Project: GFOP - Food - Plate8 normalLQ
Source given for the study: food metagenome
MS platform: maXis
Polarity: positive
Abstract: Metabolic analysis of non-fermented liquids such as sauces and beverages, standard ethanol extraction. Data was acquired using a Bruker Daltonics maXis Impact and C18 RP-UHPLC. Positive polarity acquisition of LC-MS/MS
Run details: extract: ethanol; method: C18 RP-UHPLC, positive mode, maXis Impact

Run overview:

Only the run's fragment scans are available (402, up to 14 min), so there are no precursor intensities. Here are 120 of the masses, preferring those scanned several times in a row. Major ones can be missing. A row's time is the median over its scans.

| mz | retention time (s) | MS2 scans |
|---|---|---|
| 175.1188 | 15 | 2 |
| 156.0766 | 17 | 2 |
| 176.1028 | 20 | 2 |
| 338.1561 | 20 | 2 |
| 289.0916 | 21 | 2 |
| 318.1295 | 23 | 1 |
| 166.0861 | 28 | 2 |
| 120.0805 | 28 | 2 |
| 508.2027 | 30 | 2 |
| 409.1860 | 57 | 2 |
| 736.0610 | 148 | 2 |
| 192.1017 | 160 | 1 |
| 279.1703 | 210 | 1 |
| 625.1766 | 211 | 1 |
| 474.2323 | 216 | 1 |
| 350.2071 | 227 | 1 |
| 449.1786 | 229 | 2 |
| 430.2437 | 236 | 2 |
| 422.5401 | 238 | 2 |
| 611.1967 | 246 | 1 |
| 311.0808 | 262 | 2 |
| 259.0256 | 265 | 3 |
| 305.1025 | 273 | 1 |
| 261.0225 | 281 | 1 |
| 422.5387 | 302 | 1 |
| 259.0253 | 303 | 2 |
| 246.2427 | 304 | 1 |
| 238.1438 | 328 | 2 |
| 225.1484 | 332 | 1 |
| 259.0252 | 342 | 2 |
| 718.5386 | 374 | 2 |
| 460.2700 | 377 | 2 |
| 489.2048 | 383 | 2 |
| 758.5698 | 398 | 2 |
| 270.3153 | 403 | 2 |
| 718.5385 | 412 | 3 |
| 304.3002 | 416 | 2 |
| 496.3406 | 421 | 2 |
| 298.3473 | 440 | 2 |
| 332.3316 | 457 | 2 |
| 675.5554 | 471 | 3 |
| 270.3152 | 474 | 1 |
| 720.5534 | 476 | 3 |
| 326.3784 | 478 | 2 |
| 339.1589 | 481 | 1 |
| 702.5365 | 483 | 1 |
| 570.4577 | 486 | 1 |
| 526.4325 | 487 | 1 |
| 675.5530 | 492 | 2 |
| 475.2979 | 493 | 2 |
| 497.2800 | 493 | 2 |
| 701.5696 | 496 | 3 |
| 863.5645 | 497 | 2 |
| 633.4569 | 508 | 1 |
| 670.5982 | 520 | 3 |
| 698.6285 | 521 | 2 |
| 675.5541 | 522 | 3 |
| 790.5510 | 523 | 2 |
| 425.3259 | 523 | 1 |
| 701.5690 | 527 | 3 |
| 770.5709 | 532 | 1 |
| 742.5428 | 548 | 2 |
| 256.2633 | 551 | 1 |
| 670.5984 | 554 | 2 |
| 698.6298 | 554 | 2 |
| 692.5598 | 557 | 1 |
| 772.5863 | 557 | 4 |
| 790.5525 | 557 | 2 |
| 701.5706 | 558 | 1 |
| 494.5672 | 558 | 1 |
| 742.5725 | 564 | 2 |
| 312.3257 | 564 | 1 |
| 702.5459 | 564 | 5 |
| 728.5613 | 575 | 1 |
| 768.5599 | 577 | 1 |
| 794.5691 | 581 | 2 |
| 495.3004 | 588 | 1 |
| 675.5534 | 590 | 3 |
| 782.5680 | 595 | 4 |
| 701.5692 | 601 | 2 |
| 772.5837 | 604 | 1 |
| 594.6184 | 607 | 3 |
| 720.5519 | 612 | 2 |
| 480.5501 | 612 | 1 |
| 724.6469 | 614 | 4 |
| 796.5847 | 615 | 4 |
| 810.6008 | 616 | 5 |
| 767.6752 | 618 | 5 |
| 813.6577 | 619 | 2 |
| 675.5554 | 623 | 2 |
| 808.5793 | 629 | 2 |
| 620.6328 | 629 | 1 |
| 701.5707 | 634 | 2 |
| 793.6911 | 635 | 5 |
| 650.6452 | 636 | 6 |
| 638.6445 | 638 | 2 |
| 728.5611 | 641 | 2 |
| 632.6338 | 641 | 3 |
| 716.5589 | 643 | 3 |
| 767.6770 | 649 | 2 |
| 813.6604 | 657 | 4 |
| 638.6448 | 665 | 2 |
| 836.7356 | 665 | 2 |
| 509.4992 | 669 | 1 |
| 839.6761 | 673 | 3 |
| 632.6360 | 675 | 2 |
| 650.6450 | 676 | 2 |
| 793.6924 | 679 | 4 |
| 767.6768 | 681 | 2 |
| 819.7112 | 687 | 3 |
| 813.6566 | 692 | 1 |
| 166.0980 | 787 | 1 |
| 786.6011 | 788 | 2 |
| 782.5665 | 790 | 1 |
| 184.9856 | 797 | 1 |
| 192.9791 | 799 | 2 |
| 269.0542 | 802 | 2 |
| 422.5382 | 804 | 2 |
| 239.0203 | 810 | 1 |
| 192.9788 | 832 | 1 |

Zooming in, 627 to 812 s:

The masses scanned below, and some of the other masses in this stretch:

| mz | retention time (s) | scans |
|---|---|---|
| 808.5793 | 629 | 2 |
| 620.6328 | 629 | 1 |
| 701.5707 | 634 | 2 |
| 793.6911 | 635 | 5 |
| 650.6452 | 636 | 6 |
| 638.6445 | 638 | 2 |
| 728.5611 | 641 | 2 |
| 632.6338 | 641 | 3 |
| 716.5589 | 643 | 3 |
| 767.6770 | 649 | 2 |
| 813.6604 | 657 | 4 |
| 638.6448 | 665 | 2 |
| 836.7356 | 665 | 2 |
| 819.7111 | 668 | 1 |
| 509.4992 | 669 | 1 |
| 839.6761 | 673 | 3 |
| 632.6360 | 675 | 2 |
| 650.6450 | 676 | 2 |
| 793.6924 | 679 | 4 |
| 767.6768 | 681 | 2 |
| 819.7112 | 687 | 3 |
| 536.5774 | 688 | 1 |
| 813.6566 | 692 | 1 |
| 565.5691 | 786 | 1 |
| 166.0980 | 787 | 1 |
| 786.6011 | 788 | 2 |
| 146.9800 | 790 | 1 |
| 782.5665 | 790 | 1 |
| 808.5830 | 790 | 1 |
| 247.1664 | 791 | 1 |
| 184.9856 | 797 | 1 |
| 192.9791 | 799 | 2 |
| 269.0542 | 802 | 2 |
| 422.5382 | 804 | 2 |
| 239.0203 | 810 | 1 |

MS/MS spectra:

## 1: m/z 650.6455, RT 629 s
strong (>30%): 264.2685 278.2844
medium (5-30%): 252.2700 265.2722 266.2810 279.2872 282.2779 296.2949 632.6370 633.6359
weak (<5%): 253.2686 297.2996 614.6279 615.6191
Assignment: Fragments are those of a ceramide. Mass fits Cer 42:1;O2, C42H83NO3, as [M+H]+.
Fragment ions: 264.2685 C18H34N+; 278.2844 C19H36N+; 282.2779 C18H36NO+; 296.2949 C19H38NO+

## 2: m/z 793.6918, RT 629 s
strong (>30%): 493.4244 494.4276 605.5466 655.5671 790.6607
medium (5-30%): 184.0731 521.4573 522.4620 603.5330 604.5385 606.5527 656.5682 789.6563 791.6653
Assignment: Ion formula probably C49H93O7+.

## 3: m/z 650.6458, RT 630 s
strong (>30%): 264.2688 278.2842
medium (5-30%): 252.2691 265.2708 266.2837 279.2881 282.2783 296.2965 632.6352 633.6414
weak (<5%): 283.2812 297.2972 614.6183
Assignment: ceramide; Cer 42:1;O2; C42H83NO3; [M+H]+.
Fragment ions: 252.2691 C17H34N+; 264.2688 C18H34N+; 266.2837 C18H36N+; 278.2842 C19H36N+; 282.2783 C18H36NO+; 632.6352 C42H82NO2+ loss of H2O

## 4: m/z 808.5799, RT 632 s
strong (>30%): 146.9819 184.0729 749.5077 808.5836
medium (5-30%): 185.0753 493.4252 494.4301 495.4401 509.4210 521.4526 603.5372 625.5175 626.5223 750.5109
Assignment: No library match. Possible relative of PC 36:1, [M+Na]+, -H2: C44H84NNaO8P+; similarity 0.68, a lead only. No formula scored well. Neutral losses: C3H9N to 749.5077.

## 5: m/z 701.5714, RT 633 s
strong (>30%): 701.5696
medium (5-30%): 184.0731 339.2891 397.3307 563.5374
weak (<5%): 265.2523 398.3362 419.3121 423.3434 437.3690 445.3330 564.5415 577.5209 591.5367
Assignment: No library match. No formula scored well.

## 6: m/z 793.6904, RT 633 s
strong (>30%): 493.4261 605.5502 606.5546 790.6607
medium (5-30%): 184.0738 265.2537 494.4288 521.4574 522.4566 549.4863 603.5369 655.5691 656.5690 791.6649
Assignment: Ion formula probably C49H93O7+.
Fragment ions: 493.4261 C31H57O4+; 521.4574 C33H61O4+; 549.4863 C35H65O4+; 603.5369 C39H71O4+ loss of C10H22O3; 605.5502 C39H73O4+ loss of C10H20O3

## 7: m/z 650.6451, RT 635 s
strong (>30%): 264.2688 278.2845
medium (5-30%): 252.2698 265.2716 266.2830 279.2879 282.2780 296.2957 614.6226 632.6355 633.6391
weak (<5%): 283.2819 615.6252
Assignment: Fragments are those of a ceramide. Mass fits Cer 42:1;O2, C42H83NO3, as [M+H]+.
Fragment ions: 264.2688 C18H34N+; 266.2830 C18H36N+; 278.2845 C19H36N+; 282.2780 C18H36NO+; 296.2957 C19H38NO+; 614.6226 C42H80NO+ loss of 2 H2O; 632.6355 C42H82NO2+ loss of H2O

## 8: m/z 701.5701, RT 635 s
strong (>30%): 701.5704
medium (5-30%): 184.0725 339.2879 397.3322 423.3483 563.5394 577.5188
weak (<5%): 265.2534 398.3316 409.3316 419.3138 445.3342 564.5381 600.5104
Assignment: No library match. No formula scored well.

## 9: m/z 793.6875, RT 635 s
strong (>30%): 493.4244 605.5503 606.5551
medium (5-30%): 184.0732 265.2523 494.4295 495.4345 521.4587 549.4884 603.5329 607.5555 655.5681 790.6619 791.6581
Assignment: Ion formula probably C49H93O7+.
Fragment ions: 265.2523 C18H33O+; 493.4244 C31H57O4+; 549.4884 C35H65O4+; 603.5329 C39H71O4+ loss of C10H22O3; 605.5503 C39H73O4+ loss of C10H20O3

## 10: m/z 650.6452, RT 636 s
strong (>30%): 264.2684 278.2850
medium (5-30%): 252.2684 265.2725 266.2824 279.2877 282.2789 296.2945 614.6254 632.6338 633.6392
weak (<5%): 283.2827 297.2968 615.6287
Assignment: [M+H]+ of Cer 42:1;O2, C42H83NO3 (rule-based lipid annotation).
Fragment ions: 252.2684 C17H34N+; 264.2684 C18H34N+; 266.2824 C18H36N+; 278.2850 C19H36N+; 282.2789 C18H36NO+; 296.2945 C19H38NO+; 614.6254 C42H80NO+ loss of 2 H2O; 632.6338 C42H82NO2+ loss of H2O

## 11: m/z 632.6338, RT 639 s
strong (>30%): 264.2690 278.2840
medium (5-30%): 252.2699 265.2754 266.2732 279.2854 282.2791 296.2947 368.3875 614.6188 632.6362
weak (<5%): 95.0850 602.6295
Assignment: The ion is C42H82NO2+. Likely class: Sphingolipids.
Fragment ions: 95.0850 C7H11+; 264.2690 C18H34N+; 278.2840 C19H36N+; 282.2791 C18H36NO+; 296.2947 C19H38NO+; 368.3875 C24H50NO+; 632.6362 C42H82NO2+ (precursor)

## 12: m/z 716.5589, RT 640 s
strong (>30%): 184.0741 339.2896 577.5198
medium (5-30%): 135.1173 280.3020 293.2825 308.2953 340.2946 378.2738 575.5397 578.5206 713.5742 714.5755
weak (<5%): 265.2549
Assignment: The ion is C40H79NO7P+. Likely class: Glycerophospholipids.
Fragment ions: 135.1173 C10H15+; 293.2825 C20H37O+; 308.2953 C20H38NO+; 339.2896 C21H39O3+; 378.2738 C23H38O4+•; 575.5397 C38H71O3+ loss of C2H8NO4P; 577.5198 C37H69O4+ loss of C3H10NO3P

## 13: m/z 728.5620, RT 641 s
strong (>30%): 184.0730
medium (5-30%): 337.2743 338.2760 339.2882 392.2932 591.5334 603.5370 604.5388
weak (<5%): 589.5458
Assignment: The ion is C41H79NO7P+. Likely class: Glycerophospholipids.
Fragment ions: 184.0730 C5H15NO4P+; 337.2743 C21H37O3+; 339.2882 C21H39O3+; 591.5334 C38H71O4+ loss of C3H8NO3P; 603.5370 C39H71O4+ loss of C2H8NO3P; 604.5388 C35H75NO4P+ loss of C6H4O3

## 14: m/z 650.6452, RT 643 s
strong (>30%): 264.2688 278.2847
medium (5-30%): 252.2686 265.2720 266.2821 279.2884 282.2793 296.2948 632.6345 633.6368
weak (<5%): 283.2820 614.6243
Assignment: Level 3: Cer 42:1;O2 | C42H83NO3 | [M+H]+.
Fragment ions: 252.2686 C17H34N+; 264.2688 C18H34N+; 278.2847 C19H36N+; 282.2793 C18H36NO+; 296.2948 C19H38NO+; 632.6345 C42H82NO2+ loss of H2O

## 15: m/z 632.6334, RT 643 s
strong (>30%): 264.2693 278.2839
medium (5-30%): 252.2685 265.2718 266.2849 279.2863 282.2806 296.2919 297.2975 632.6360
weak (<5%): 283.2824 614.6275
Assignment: Cer 42:1;O2, C42H83NO3, [M+H-H2O]+; ceramide by its class-specific fragments.
Fragment ions: 252.2685 C17H34N+; 264.2693 C18H34N+; 266.2849 C18H36N+; 278.2839 C19H36N+; 632.6360 C42H82NO2+ (precursor)

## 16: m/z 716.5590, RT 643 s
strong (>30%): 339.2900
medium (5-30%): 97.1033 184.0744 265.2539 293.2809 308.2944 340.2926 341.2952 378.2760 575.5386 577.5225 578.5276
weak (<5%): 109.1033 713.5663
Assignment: The ion is C40H79NO7P+. Likely class: Glycerophospholipids.
Fragment ions: 308.2944 C20H38NO+; 339.2900 C21H39O3+; 378.2760 C19H41NO4P+; 575.5386 C38H71O3+ loss of C2H8NO4P

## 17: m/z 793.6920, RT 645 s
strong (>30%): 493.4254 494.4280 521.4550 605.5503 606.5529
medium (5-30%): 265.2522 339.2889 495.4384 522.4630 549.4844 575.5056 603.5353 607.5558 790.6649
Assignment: Ion formula probably C49H93O7+.
Fragment ions: 265.2522 C18H33O+; 339.2889 C21H39O3+; 493.4254 C31H57O4+; 495.4384 C31H59O4+; 521.4550 C33H61O4+; 549.4844 C35H65O4+; 575.5056 C37H67O4+; 603.5353 C39H71O4+ loss of C10H22O3; 605.5503 C39H73O4+ loss of C10H20O3

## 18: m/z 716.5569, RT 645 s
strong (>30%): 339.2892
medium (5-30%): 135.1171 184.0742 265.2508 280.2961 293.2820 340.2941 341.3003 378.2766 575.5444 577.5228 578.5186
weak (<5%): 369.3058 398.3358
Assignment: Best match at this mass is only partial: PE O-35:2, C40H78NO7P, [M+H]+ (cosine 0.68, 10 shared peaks). No formula scored well. Fragments with one fitting formula: 135.1171 C10H15+.

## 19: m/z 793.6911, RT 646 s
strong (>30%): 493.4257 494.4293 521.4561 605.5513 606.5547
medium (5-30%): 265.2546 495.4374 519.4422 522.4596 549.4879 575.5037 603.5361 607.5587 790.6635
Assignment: Ion formula probably C49H93O7+.
Fragment ions: 493.4257 C31H57O4+; 495.4374 C31H59O4+; 519.4422 C33H59O4+; 521.4561 C33H61O4+; 549.4879 C35H65O4+; 575.5037 C37H67O4+; 603.5361 C39H71O4+ loss of C10H22O3; 605.5513 C39H73O4+ loss of C10H20O3

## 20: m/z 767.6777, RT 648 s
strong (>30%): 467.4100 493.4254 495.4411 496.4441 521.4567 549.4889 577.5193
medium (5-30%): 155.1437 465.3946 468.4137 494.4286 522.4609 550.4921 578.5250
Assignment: Ion formula probably C47H91O7+.
Fragment ions: 155.1437 C10H19O+; 465.3946 C29H53O4+; 467.4100 C29H55O4+; 493.4254 C31H57O4+; 495.4411 C31H59O4+; 521.4567 C33H61O4+; 549.4889 C35H65O4+; 577.5193 C37H69O4+ loss of C10H22O3

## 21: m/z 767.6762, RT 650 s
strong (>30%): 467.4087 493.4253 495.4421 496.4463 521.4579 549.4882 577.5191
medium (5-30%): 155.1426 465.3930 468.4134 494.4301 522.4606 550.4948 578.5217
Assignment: Ion formula probably C47H91O7+.
Fragment ions: 155.1426 C10H19O+; 465.3930 C29H53O4+; 467.4087 C29H55O4+; 493.4253 C31H57O4+; 495.4421 C31H59O4+; 521.4579 C33H61O4+; 549.4882 C35H65O4+; 577.5191 C37H69O4+ loss of C10H22O3

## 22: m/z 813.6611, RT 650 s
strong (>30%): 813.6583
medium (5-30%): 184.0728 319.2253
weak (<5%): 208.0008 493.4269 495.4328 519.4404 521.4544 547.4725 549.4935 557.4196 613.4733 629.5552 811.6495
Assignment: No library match. No formula scored well.

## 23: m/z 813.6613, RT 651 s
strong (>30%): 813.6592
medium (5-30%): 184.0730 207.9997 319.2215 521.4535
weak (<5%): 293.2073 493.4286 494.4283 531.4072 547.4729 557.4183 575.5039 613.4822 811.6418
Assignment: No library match. No formula scored well.

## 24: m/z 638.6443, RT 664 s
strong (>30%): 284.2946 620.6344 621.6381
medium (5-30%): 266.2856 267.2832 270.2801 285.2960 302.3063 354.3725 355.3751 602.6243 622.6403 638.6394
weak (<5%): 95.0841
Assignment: Ion C41H84NO3+, likely [M+H]+ of C41H83NO3; structure open. Likely class: Sphingolipids.
Fragment ions: 270.2801 C17H36NO+; 284.2946 C18H38NO+; 302.3063 C18H40NO2+; 354.3725 C23H48NO+; 602.6243 C41H80NO+ loss of 2 H2O; 620.6344 C41H82NO2+ loss of H2O; 638.6394 C41H84NO3+ (precursor)

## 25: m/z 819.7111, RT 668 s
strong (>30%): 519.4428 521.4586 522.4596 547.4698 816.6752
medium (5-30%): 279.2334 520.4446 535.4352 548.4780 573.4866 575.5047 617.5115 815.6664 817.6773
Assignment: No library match. No formula scored well.

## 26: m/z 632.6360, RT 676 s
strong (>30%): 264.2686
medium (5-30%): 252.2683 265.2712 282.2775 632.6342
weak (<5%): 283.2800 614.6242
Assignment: [M+H-H2O]+ of Cer 18:1;O2/24:0, C42H83NO3 (rule-based lipid annotation). Double-bond positions are not determined.
Fragment ions: 252.2683 C17H34N+; 264.2686 C18H34N+; 282.2775 C18H36NO+; 632.6342 C42H82NO2+ (precursor)

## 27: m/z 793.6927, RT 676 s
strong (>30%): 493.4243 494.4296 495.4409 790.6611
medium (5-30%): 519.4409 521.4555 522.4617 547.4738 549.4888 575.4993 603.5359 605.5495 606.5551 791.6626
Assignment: Ion formula probably C49H93O7+.
Fragment ions: 493.4243 C31H57O4+; 495.4409 C31H59O4+; 519.4409 C33H59O4+; 521.4555 C33H61O4+; 547.4738 C35H63O4+; 549.4888 C35H65O4+; 575.4993 C37H67O4+; 603.5359 C39H71O4+ loss of C10H22O3; 605.5495 C39H73O4+ loss of C10H20O3

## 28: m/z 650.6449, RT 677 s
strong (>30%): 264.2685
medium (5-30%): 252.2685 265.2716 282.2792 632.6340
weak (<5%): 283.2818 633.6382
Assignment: Appears at about the same time as scan 26, and together they fit one molecule, C42H83NO3, as [M+H-H2O]+ there and [M+H]+ here. Cer 18:1;O2/24:0, C42H83NO3, [M+H]+; ceramide by its class-specific fragments.
Fragment ions: 252.2685 C17H34N+; 264.2685 C18H34N+; 282.2792 C18H36NO+; 632.6340 C42H82NO2+ loss of H2O

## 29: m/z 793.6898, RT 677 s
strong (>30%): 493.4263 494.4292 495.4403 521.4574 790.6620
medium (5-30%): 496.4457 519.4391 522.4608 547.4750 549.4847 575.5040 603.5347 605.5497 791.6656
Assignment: Ion formula probably C49H93O7+.
Fragment ions: 493.4263 C31H57O4+; 495.4403 C31H59O4+; 519.4391 C33H59O4+; 521.4574 C33H61O4+; 549.4847 C35H65O4+; 575.5040 C37H67O4+; 603.5347 C39H71O4+ loss of C10H22O3; 605.5497 C39H73O4+ loss of C10H20O3

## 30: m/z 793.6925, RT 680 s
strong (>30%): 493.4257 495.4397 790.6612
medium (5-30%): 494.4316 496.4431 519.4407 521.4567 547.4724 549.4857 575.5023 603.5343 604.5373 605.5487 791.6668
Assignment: Ion formula probably C49H93O7+.
Fragment ions: 493.4257 C31H57O4+; 495.4397 C31H59O4+; 519.4407 C33H59O4+; 521.4567 C33H61O4+; 547.4724 C35H63O4+; 549.4857 C35H65O4+; 575.5023 C37H67O4+; 603.5343 C39H71O4+ loss of C10H22O3; 605.5487 C39H73O4+ loss of C10H20O3

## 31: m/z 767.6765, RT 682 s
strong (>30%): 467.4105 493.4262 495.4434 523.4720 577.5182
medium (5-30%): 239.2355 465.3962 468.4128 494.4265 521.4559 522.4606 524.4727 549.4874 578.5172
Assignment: Ion formula probably C47H91O7+.
Fragment ions: 239.2355 C16H31O+; 467.4105 C29H55O4+; 493.4262 C31H57O4+; 521.4559 C33H61O4+; 523.4720 C33H63O4+; 549.4874 C35H65O4+; 577.5182 C37H69O4+ loss of C10H22O3

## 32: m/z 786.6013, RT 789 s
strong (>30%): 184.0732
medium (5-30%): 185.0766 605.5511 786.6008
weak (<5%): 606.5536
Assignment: The ion is C44H85NO8P+. Likely class: Glycerophospholipids.
Fragment ions: 184.0732 C5H15NO4P+; 605.5511 C39H73O4+ loss of C5H12NO4P; 786.6008 C44H85NO8P+ (precursor)

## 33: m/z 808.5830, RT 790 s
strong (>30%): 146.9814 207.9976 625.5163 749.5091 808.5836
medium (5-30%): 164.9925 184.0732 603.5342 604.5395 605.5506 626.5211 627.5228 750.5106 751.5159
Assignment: The ion is C44H84NNaO8P+. Likely class: Glycerophospholipids.
Fragment ions: 146.9814 C2H5NaO4P+; 164.9925 C2H7NaO5P+; 207.9976 C3H8NNaO6P+; 605.5506 C39H73O4+; 749.5091 C41H75NaO8P+ loss of C3H9N; 808.5836 C44H84NNaO8P+ (precursor)

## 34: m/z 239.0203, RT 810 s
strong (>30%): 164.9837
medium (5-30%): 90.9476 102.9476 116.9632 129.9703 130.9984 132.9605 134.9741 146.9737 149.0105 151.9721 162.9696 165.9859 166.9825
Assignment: Likely inorganic or metal-containing ion.

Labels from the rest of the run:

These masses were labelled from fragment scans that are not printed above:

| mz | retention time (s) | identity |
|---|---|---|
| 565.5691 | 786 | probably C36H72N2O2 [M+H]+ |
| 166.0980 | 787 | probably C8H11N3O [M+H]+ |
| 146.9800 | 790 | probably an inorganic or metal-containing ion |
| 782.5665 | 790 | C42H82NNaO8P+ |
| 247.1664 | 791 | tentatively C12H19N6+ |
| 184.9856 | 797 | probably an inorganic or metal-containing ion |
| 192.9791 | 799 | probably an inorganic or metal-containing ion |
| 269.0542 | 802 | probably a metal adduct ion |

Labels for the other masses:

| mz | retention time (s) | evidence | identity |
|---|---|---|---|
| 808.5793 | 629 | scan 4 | no label |
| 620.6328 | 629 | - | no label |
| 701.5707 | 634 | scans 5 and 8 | no label |
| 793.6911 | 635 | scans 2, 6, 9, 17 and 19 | tentatively C49H93O7+ |
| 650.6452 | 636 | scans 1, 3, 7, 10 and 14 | Cer 42:1;O2, C42H83NO3 [M+H]+ |
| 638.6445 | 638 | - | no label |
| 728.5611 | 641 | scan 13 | C41H79NO7P+ |
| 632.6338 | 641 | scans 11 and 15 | Cer 42:1;O2, C42H83NO3 [M+H-H2O]+ |
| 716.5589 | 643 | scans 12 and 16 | C40H79NO7P+ |
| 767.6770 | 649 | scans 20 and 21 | tentatively C47H91O7+ |
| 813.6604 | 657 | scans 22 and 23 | no label |
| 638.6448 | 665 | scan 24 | probably C41H83NO3 [M+H]+ |
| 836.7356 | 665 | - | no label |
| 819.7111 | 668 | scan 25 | no label |
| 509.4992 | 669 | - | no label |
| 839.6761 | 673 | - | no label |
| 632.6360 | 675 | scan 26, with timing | probably [M+H-H2O]+ of the molecule that gives 650.6450 (Cer 18:1;O2/24:0) |
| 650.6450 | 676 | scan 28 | Cer 18:1;O2/24:0, C42H83NO3 [M+H]+ |
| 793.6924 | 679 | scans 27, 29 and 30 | tentatively C49H93O7+ |
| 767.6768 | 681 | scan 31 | tentatively C47H91O7+ |
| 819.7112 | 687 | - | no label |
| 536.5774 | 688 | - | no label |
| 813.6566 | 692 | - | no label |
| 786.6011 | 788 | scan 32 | C44H85NO8P+ |
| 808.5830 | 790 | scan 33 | C44H84NNaO8P+ |
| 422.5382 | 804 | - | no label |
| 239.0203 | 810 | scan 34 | probably an inorganic or metal-containing ion |

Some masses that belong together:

- At 676 s, 2 masses probably come from one molecule, Cer 18:1;O2/24:0 (C42H83NO3): 650.6450 [M+H]+ and 632.6360 [M+H-H2O]+.